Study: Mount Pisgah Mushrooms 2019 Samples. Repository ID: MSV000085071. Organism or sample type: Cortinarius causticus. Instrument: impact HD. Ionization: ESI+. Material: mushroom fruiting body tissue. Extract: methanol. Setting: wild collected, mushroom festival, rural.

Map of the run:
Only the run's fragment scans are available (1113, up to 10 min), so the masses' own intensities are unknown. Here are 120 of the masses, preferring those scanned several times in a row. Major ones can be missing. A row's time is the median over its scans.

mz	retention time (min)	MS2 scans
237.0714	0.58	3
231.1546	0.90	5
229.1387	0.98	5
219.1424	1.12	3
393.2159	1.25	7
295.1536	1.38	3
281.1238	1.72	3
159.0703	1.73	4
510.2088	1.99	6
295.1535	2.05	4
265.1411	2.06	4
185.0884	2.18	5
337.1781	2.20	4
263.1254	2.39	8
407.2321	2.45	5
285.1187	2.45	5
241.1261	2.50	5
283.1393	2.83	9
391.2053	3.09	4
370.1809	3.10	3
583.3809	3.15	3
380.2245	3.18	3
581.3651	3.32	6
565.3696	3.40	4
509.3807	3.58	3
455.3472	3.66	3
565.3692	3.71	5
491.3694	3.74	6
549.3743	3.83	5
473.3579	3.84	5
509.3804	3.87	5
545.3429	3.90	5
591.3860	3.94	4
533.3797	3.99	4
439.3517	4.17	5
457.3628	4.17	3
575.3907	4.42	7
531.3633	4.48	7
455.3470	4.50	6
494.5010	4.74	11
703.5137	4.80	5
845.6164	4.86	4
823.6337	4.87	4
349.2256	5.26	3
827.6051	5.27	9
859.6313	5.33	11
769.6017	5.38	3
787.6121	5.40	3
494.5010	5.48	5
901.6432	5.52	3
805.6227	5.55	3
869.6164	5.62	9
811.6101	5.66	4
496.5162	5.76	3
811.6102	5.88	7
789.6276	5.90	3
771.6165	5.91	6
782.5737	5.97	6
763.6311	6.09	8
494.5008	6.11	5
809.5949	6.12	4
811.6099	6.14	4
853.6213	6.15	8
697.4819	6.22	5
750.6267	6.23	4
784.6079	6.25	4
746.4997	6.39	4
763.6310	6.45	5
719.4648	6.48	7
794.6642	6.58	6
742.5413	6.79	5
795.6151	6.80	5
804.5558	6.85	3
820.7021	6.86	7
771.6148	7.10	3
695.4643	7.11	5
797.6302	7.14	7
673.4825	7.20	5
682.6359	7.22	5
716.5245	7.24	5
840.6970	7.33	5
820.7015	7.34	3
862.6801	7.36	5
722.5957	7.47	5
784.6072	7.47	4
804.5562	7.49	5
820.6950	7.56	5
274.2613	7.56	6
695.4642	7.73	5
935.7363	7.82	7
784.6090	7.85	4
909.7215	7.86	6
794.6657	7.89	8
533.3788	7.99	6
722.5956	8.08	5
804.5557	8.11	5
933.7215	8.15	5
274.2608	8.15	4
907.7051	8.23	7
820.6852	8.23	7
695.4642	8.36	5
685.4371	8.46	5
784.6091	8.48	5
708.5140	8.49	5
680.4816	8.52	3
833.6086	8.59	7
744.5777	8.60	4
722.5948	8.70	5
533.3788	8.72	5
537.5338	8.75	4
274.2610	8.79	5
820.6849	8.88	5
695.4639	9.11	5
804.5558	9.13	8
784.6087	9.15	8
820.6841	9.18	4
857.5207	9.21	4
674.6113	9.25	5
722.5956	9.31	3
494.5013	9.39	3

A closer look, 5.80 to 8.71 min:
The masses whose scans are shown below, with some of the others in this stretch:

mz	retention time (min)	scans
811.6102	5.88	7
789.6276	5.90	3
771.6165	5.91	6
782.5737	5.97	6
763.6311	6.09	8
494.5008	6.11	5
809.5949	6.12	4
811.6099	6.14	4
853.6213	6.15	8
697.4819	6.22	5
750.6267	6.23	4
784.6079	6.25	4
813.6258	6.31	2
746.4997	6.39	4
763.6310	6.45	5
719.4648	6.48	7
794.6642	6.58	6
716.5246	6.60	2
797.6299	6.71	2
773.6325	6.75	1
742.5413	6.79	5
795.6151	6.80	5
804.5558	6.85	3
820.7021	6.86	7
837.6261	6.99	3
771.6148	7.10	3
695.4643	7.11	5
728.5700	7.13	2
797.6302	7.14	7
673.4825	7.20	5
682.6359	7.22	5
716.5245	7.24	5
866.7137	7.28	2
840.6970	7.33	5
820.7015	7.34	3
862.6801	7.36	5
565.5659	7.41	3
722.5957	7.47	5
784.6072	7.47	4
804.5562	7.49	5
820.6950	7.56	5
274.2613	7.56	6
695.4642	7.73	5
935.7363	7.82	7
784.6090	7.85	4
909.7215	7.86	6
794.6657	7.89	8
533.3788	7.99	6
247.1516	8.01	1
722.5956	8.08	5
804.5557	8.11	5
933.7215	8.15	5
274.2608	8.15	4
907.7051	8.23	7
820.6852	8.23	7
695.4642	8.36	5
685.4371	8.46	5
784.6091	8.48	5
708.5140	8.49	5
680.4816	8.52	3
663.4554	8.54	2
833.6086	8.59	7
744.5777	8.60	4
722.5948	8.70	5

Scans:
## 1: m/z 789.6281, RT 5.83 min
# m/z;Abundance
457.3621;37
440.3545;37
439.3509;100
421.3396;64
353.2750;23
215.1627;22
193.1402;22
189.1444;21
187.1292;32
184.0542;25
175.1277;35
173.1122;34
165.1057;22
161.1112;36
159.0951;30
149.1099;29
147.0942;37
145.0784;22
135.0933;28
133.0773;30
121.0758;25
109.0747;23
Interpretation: By mass alone: 121.0758 C7H9N2+.

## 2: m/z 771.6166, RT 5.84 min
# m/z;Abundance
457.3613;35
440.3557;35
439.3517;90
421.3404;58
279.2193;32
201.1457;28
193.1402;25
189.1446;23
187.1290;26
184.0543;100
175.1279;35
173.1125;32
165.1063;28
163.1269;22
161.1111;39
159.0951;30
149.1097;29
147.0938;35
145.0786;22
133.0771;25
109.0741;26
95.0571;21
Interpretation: No confident match or formula.

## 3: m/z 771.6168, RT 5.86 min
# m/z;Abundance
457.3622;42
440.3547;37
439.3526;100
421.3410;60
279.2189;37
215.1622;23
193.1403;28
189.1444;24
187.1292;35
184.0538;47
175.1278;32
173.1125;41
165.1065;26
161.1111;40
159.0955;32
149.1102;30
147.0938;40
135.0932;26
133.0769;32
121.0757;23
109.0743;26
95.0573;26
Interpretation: By mass alone: 121.0757 C7H9N2+.

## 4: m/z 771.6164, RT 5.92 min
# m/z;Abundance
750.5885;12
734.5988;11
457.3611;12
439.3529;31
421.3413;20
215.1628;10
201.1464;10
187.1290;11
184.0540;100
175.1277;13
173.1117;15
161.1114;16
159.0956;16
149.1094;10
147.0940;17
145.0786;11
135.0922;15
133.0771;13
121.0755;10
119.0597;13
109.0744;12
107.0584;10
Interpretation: By mass alone: 121.0755 C7H9N2+, 119.0597 C7H7N2+.

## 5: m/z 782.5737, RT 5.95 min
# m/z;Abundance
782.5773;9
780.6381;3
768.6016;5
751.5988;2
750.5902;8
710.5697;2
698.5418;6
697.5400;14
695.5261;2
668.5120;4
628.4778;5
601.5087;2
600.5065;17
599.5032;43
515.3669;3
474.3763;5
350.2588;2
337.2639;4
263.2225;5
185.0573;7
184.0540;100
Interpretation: Ion formula probably C44H81NO8P+. This ion alone may not settle the call.

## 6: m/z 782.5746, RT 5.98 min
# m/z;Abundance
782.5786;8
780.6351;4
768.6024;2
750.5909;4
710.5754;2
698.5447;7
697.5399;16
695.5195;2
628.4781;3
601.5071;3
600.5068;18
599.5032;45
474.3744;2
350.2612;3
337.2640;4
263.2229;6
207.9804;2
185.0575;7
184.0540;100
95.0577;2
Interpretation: Ion formula probably C44H81NO8P+. This ion alone may not settle the call.

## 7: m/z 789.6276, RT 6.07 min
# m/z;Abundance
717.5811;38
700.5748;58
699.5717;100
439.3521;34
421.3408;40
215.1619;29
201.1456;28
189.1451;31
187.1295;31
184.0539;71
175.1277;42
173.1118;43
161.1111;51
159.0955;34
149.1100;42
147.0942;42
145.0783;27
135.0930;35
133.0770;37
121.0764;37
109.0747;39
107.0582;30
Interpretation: By mass alone: 121.0764 C7H9N2+.

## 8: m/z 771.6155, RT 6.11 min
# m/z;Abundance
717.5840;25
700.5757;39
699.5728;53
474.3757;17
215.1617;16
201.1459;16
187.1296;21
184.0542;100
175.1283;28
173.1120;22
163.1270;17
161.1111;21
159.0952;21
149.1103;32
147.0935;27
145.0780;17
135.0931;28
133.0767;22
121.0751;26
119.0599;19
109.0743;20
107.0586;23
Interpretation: Neutral losses: 3 H2O to 717.5840. By mass alone: 121.0751 C7H9N2+, 119.0599 C7H7N2+.

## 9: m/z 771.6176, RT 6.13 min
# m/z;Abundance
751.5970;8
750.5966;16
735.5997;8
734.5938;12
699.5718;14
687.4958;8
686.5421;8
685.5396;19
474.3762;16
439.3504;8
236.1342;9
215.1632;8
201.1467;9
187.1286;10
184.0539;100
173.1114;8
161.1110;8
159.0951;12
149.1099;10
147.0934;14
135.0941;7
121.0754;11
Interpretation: By mass alone: 121.0754 C7H9N2+.

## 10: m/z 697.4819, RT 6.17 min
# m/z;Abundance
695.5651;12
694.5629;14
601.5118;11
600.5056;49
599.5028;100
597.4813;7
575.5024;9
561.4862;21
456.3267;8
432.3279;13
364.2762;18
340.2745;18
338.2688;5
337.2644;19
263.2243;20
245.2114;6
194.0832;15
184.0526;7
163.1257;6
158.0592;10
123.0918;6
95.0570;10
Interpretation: Ion C39H70O8P+, likely [M+H]+ of C39H69O8P; structure open. Confidence 0.87.
Assigned peaks:
- 599.5028 = C39H67O4+ (loss of H3PO4)
- 575.5024 = C37H67O4+
- 561.4862 = C36H65O4+
- 364.2762 = C26H36O+•
- 340.2745 = C24H36O+•
- 245.2114 = C14H29O3+

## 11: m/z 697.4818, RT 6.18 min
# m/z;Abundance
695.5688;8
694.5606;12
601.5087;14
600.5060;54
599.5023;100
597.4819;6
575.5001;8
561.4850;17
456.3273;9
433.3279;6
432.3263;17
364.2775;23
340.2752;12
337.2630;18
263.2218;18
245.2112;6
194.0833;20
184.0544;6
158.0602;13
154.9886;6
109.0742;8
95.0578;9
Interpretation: Ion C39H70O8P+, likely [M+H]+ of C39H69O8P; structure open. Confidence 0.93. Likely class: Glycerophospholipids.
Assigned peaks:
- 599.5023 = C39H67O4+ (loss of H3PO4)
- 561.4850 = C36H65O4+
- 364.2775 = C26H36O+•
- 340.2752 = C24H36O+•
- 263.2218 = C14H31O4+
- 245.2112 = C14H29O3+
- 154.9886 = C6H4O3P+

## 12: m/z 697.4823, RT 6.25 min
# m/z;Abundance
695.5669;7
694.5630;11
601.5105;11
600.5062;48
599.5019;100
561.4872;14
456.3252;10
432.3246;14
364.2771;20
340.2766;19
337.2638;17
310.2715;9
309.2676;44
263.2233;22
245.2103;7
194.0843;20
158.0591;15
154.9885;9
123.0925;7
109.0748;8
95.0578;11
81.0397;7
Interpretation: Ion C39H70O8P+, likely [M+H]+ of C39H69O8P; structure open. Confidence 0.87.
Assigned peaks:
- 599.5019 = C39H67O4+ (loss of H3PO4)
- 561.4872 = C36H65O4+
- 456.3252 = C29H44O4+•
- 432.3246 = C27H44O4+•
- 364.2771 = C26H36O+•
- 340.2766 = C24H36O+•
- 245.2103 = C14H29O3+
- 154.9885 = C6H4O3P+

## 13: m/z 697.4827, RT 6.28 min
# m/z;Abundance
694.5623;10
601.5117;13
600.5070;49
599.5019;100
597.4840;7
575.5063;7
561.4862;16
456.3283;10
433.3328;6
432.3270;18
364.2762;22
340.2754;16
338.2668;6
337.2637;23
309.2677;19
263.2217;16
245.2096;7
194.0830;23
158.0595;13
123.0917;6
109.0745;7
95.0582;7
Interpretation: Ion C39H70O8P+, likely [M+H]+ of C39H69O8P; structure open. Confidence 0.92.
Assigned peaks:
- 599.5019 = C39H67O4+ (loss of H3PO4)
- 575.5063 = C37H67O4+
- 561.4862 = C36H65O4+
- 364.2762 = C26H36O+•
- 340.2754 = C24H36O+•
- 263.2217 = C14H31O4+

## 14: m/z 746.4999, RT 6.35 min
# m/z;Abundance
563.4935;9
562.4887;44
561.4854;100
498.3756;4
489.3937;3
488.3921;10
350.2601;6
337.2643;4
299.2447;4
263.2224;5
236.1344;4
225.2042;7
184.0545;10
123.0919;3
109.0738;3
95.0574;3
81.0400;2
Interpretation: Fragments are those of a phosphatidylserine. Mass fits PS 33:2, C39H72NO10P, as [M+H]+. Sum composition; the individual chains are not resolved.
Assigned peaks:
- 561.4854 = C36H65O4+
- 488.3921 = C27H54NO6+
- 263.2224 = C14H31O4+

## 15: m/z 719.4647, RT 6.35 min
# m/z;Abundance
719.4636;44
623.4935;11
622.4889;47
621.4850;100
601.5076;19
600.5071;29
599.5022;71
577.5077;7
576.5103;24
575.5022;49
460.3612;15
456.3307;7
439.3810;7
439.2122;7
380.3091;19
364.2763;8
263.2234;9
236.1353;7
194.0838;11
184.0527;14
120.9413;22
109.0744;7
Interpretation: Ion formula probably C39H69NaO8P+. Confidence 0.51.
Assigned peaks:
- 719.4636 = precursor
- 621.4850 = C39H66NaO4+ (loss of H3PO4)
- 599.5022 = C37H68NaO4+
- 380.3091 = C27H40O+•
- 184.0527 = C12H8O2+•

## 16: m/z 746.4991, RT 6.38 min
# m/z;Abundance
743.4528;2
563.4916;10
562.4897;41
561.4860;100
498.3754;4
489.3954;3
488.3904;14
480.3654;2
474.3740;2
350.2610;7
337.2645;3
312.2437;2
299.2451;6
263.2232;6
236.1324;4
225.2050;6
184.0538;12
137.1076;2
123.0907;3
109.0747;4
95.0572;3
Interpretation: Lipid: PS 33:2 (C39H72NO10P, [M+H]+).
Assigned peaks:
- 561.4860 = C36H65O4+

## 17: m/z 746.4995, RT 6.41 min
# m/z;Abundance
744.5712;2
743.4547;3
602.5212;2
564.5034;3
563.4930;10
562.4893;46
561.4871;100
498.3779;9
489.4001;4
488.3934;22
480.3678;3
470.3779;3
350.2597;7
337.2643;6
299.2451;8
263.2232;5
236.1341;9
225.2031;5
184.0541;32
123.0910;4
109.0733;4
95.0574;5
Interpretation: phosphatidylserine; PS 33:2; C39H72NO10P; [M+H]+. Only the total of carbons and double bonds is known.
Assigned peaks:
- 561.4871 = C36H65O4+
- 498.3779 = C28H52NO6+
- 488.3934 = C27H54NO6+

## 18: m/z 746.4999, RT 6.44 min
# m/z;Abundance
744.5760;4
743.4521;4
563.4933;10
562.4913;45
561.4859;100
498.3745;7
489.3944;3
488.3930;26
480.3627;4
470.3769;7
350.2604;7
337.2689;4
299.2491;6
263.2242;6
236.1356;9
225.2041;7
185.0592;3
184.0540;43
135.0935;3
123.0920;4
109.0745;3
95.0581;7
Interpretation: Lipid: PS 33:2 (C39H72NO10P, [M+H]+). Sum composition; the individual chains are not resolved.
Assigned peaks:
- 561.4859 = C36H65O4+
- 488.3930 = C27H54NO6+
- 470.3769 = C27H53NO3P+

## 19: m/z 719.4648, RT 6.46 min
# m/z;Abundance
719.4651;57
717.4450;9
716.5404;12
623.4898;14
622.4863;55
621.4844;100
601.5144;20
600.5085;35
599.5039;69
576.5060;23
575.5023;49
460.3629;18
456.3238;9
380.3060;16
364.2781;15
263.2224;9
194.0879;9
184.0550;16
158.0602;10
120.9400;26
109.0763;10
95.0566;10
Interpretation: Ion formula probably C39H69NaO8P+. Confidence 0.51.
Assigned peaks:
- 719.4651 = precursor
- 621.4844 = C39H66NaO4+ (loss of H3PO4)
- 599.5039 = C37H68NaO4+
- 263.2224 = C14H31O4+

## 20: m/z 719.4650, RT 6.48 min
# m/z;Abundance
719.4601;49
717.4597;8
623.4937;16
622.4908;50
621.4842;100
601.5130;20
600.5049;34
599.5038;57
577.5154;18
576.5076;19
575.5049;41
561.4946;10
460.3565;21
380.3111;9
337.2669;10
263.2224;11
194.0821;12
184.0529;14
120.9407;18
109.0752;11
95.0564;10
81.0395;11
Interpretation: Probably PA 36:4, C39H69O8P, as [M+Na]+. A better scan would help confirm this. Confidence 0.87.
Assigned peaks:
- 719.4601 = precursor
- 622.4908 = C39H67NaO4+•
- 621.4842 = C39H66NaO4+ (loss of H3PO4)
- 599.5038 = C37H68NaO4+
- 575.5049 = C37H67O4+
- 460.3565 = C29H48O4+•
- 263.2224 = C14H31O4+
- 184.0529 = C12H8O2+•

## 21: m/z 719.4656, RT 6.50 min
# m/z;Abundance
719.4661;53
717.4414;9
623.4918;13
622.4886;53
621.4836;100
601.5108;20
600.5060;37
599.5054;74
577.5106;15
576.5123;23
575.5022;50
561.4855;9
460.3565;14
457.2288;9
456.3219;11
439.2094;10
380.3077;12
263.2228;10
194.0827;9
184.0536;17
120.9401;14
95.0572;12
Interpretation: Probably PA 36:4, C39H69O8P, as [M+Na]+. A better scan would help confirm this. Confidence 0.85.
Assigned peaks:
- 719.4661 = precursor
- 621.4836 = C39H66NaO4+ (loss of H3PO4)
- 576.5123 = C37H68O4+•
- 460.3565 = C29H48O4+•
- 380.3077 = C27H40O+•
- 263.2228 = C14H31O4+

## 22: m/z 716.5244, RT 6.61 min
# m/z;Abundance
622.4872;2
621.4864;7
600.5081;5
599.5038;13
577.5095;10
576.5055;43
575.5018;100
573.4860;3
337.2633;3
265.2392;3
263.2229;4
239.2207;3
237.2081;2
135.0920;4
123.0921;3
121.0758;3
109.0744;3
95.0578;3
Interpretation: [M+H]+ of PE 34:2, C39H74NO8P (rule-based lipid annotation).
Assigned peaks:
- 621.4864 = C34H70O7P+ (loss of C5H5NO)
- 575.5018 = C37H67O4+
- 263.2229 = C14H31O4+

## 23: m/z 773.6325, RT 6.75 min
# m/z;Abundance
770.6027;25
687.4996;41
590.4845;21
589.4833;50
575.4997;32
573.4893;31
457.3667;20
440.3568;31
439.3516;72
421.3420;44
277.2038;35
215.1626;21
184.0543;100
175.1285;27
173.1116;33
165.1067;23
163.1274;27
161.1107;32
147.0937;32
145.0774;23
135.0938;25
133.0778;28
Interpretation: Not annotated.

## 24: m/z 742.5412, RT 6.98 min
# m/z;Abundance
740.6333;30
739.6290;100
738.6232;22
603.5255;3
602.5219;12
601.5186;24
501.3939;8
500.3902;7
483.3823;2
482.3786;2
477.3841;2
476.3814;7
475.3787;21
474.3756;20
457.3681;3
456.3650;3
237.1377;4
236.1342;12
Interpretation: Ion formula probably C41H77NO8P+. Some main peaks are unassigned, so the spectrum may be mixed.

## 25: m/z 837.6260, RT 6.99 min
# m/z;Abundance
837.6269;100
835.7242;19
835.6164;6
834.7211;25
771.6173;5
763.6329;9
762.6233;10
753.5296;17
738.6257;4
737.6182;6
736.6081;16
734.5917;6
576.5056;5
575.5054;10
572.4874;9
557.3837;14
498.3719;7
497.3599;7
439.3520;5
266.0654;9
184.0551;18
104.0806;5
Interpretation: Unknown.

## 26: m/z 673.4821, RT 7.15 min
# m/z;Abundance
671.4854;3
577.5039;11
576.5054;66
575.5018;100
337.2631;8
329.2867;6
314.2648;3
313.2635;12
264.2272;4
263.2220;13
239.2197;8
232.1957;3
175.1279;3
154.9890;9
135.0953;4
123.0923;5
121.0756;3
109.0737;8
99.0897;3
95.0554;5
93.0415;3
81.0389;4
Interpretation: Ion C37H70O8P+, likely [M+H]+ of C37H69O8P; structure open. Confidence 0.96. Likely class: Glycerophospholipids.
Assigned peaks:
- 575.5018 = C37H67O4+ (loss of H3PO4)
- 263.2220 = C14H31O4+
- 154.9890 = C6H4O3P+

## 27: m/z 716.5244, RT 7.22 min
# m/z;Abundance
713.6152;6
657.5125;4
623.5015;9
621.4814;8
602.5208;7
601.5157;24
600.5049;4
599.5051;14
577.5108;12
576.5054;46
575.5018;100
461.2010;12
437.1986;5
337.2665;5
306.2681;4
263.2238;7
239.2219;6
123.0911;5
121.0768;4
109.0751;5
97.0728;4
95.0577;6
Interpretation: [M+H]+ of PE 34:2, C39H74NO8P (rule-based lipid annotation). Sum composition; the individual chains are not resolved.
Assigned peaks:
- 623.5015 = C34H72O7P+ (loss of C5H3NO)
- 575.5018 = C37H67O4+

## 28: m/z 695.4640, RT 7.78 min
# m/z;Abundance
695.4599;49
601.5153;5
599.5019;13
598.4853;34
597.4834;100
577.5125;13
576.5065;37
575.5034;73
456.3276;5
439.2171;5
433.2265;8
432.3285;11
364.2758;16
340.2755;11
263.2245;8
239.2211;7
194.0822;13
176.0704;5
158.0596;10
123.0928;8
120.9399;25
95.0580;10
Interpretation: [M+Na]+ of PA 34:2, C37H69O8P. Confidence 0.90.
Assigned peaks:
- 695.4599 = precursor
- 599.5019 = C37H68NaO4+ (loss of HO4P)
- 597.4834 = C37H66NaO4+ (loss of H3PO4)
- 575.5034 = C35H68NaO4+
- 364.2758 = C26H36O+•

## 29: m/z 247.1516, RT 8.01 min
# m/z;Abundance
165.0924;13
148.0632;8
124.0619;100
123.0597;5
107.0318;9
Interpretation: No confident match or formula.

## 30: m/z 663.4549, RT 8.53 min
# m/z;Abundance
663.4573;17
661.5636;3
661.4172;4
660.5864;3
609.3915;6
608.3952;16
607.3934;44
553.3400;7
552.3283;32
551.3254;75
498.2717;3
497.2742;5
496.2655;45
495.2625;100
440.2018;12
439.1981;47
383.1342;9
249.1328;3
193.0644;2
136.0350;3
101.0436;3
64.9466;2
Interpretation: Level 2: Tris(2,4-di-tert-butylphenyl)phosphate | C42H63O4P | [M+H]+ | CC(C)(C)c1ccc(OP(=O)(Oc2ccc(C(C)(C)C)cc2C(C)(C)C)Oc2ccc(C(C)(C)C)cc2C(C)(C)C)c(C(C)(C)C)c1 Isomers are not excluded.
Assigned peaks:
- 663.4573 = precursor
- 607.3934 = C38H56O4P+ (loss of C4H8)
- 551.3254 = C34H48O4P+

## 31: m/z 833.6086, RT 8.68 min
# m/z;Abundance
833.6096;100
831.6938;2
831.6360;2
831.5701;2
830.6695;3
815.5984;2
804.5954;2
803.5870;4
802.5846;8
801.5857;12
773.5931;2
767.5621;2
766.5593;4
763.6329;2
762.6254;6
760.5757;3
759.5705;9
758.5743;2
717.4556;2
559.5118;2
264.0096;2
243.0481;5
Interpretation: Neutral losses: H2O to 815.5984, C2H5NO2 to 758.5743.

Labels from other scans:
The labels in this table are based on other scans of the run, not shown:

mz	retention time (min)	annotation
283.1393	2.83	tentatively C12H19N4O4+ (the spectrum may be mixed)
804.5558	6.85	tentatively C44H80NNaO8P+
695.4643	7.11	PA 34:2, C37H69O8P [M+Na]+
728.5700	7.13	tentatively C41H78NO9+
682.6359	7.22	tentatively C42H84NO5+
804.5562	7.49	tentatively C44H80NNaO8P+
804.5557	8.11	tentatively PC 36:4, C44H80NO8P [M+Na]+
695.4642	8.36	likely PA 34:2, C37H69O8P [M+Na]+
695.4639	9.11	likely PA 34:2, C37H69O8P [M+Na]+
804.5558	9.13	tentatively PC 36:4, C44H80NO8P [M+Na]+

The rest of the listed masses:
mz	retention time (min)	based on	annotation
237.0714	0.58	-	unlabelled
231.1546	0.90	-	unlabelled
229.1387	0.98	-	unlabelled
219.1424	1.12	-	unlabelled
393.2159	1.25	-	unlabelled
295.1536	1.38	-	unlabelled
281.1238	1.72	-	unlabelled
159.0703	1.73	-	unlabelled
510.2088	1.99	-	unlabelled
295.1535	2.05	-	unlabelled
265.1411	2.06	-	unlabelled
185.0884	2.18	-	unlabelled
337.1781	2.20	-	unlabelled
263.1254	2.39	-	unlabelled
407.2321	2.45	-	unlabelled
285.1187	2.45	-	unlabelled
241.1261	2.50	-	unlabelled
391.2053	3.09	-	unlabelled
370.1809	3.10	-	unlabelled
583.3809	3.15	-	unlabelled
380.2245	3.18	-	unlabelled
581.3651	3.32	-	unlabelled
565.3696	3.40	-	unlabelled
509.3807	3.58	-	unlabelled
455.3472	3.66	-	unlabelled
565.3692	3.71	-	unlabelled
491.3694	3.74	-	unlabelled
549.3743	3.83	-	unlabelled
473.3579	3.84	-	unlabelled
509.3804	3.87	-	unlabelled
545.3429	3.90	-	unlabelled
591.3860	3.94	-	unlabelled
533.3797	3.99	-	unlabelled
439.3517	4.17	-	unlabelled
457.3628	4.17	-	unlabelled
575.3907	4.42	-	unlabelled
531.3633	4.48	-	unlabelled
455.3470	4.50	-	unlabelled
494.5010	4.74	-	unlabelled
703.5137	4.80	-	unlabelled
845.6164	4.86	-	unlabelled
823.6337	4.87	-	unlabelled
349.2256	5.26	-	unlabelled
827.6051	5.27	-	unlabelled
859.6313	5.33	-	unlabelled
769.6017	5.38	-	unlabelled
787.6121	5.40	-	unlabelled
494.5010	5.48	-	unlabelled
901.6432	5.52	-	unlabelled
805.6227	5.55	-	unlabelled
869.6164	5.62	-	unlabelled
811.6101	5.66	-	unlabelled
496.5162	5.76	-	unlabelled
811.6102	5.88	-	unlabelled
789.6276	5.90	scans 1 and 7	unlabelled
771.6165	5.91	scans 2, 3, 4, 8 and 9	unlabelled
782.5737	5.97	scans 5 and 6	tentatively C44H81NO8P+
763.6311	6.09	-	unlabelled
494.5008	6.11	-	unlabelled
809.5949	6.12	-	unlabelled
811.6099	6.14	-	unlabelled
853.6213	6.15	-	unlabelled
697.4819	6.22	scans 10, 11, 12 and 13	probably C39H69O8P [M+H]+
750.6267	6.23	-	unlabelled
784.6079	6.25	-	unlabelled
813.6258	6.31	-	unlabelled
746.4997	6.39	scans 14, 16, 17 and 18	PS 33:2, C39H72NO10P [M+H]+
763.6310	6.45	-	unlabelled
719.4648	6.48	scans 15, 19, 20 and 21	likely PA 36:4, C39H69O8P [M+Na]+
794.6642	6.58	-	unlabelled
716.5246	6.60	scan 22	PE 34:2, C39H74NO8P [M+H]+
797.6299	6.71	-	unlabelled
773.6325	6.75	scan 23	unlabelled
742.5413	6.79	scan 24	tentatively C41H77NO8P+ (the spectrum may be mixed)
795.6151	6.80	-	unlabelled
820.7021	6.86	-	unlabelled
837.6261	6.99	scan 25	unlabelled
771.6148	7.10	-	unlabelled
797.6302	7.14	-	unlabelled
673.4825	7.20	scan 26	probably C37H69O8P [M+H]+
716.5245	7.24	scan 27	PE 34:2, C39H74NO8P [M+H]+
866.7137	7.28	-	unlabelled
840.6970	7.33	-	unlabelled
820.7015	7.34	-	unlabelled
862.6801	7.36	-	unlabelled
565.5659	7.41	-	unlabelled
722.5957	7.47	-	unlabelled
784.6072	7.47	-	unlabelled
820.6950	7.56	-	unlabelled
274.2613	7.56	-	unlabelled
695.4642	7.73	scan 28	PA 34:2, C37H69O8P [M+Na]+
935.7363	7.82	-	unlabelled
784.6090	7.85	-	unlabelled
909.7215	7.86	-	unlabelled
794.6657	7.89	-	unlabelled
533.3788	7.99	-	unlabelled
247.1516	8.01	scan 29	unlabelled
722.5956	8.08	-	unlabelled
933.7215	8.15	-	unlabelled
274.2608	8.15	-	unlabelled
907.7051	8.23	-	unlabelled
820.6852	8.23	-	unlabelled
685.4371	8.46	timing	probably [M+Na]+ of the molecule that gives 663.4554 (putatively Tris(2,4-di-tert-butylphenyl)phosphate), usually a lab contaminant
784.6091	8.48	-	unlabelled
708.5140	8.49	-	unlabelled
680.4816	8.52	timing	probably [M+NH4]+ of the molecule that gives 663.4554 (putatively Tris(2,4-di-tert-butylphenyl)phosphate), usually a lab contaminant
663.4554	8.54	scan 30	putatively Tris(2,4-di-tert-butylphenyl)phosphate, C42H63O4P [M+H]+, usually a lab contaminant
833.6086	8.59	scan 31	unlabelled
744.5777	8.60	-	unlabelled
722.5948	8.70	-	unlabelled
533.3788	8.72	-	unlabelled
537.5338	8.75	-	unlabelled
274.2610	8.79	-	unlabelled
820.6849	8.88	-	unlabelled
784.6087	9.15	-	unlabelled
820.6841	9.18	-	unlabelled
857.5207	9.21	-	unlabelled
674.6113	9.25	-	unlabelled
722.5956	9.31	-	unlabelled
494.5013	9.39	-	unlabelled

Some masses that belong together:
- At 8.54 min, 3 masses probably come from one molecule, putatively Tris(2,4-di-tert-butylphenyl)phosphate (C42H63O4P), usually a lab contaminant: 663.4554 [M+H]+, 685.4371 [M+Na]+ and 680.4816 [M+NH4]+.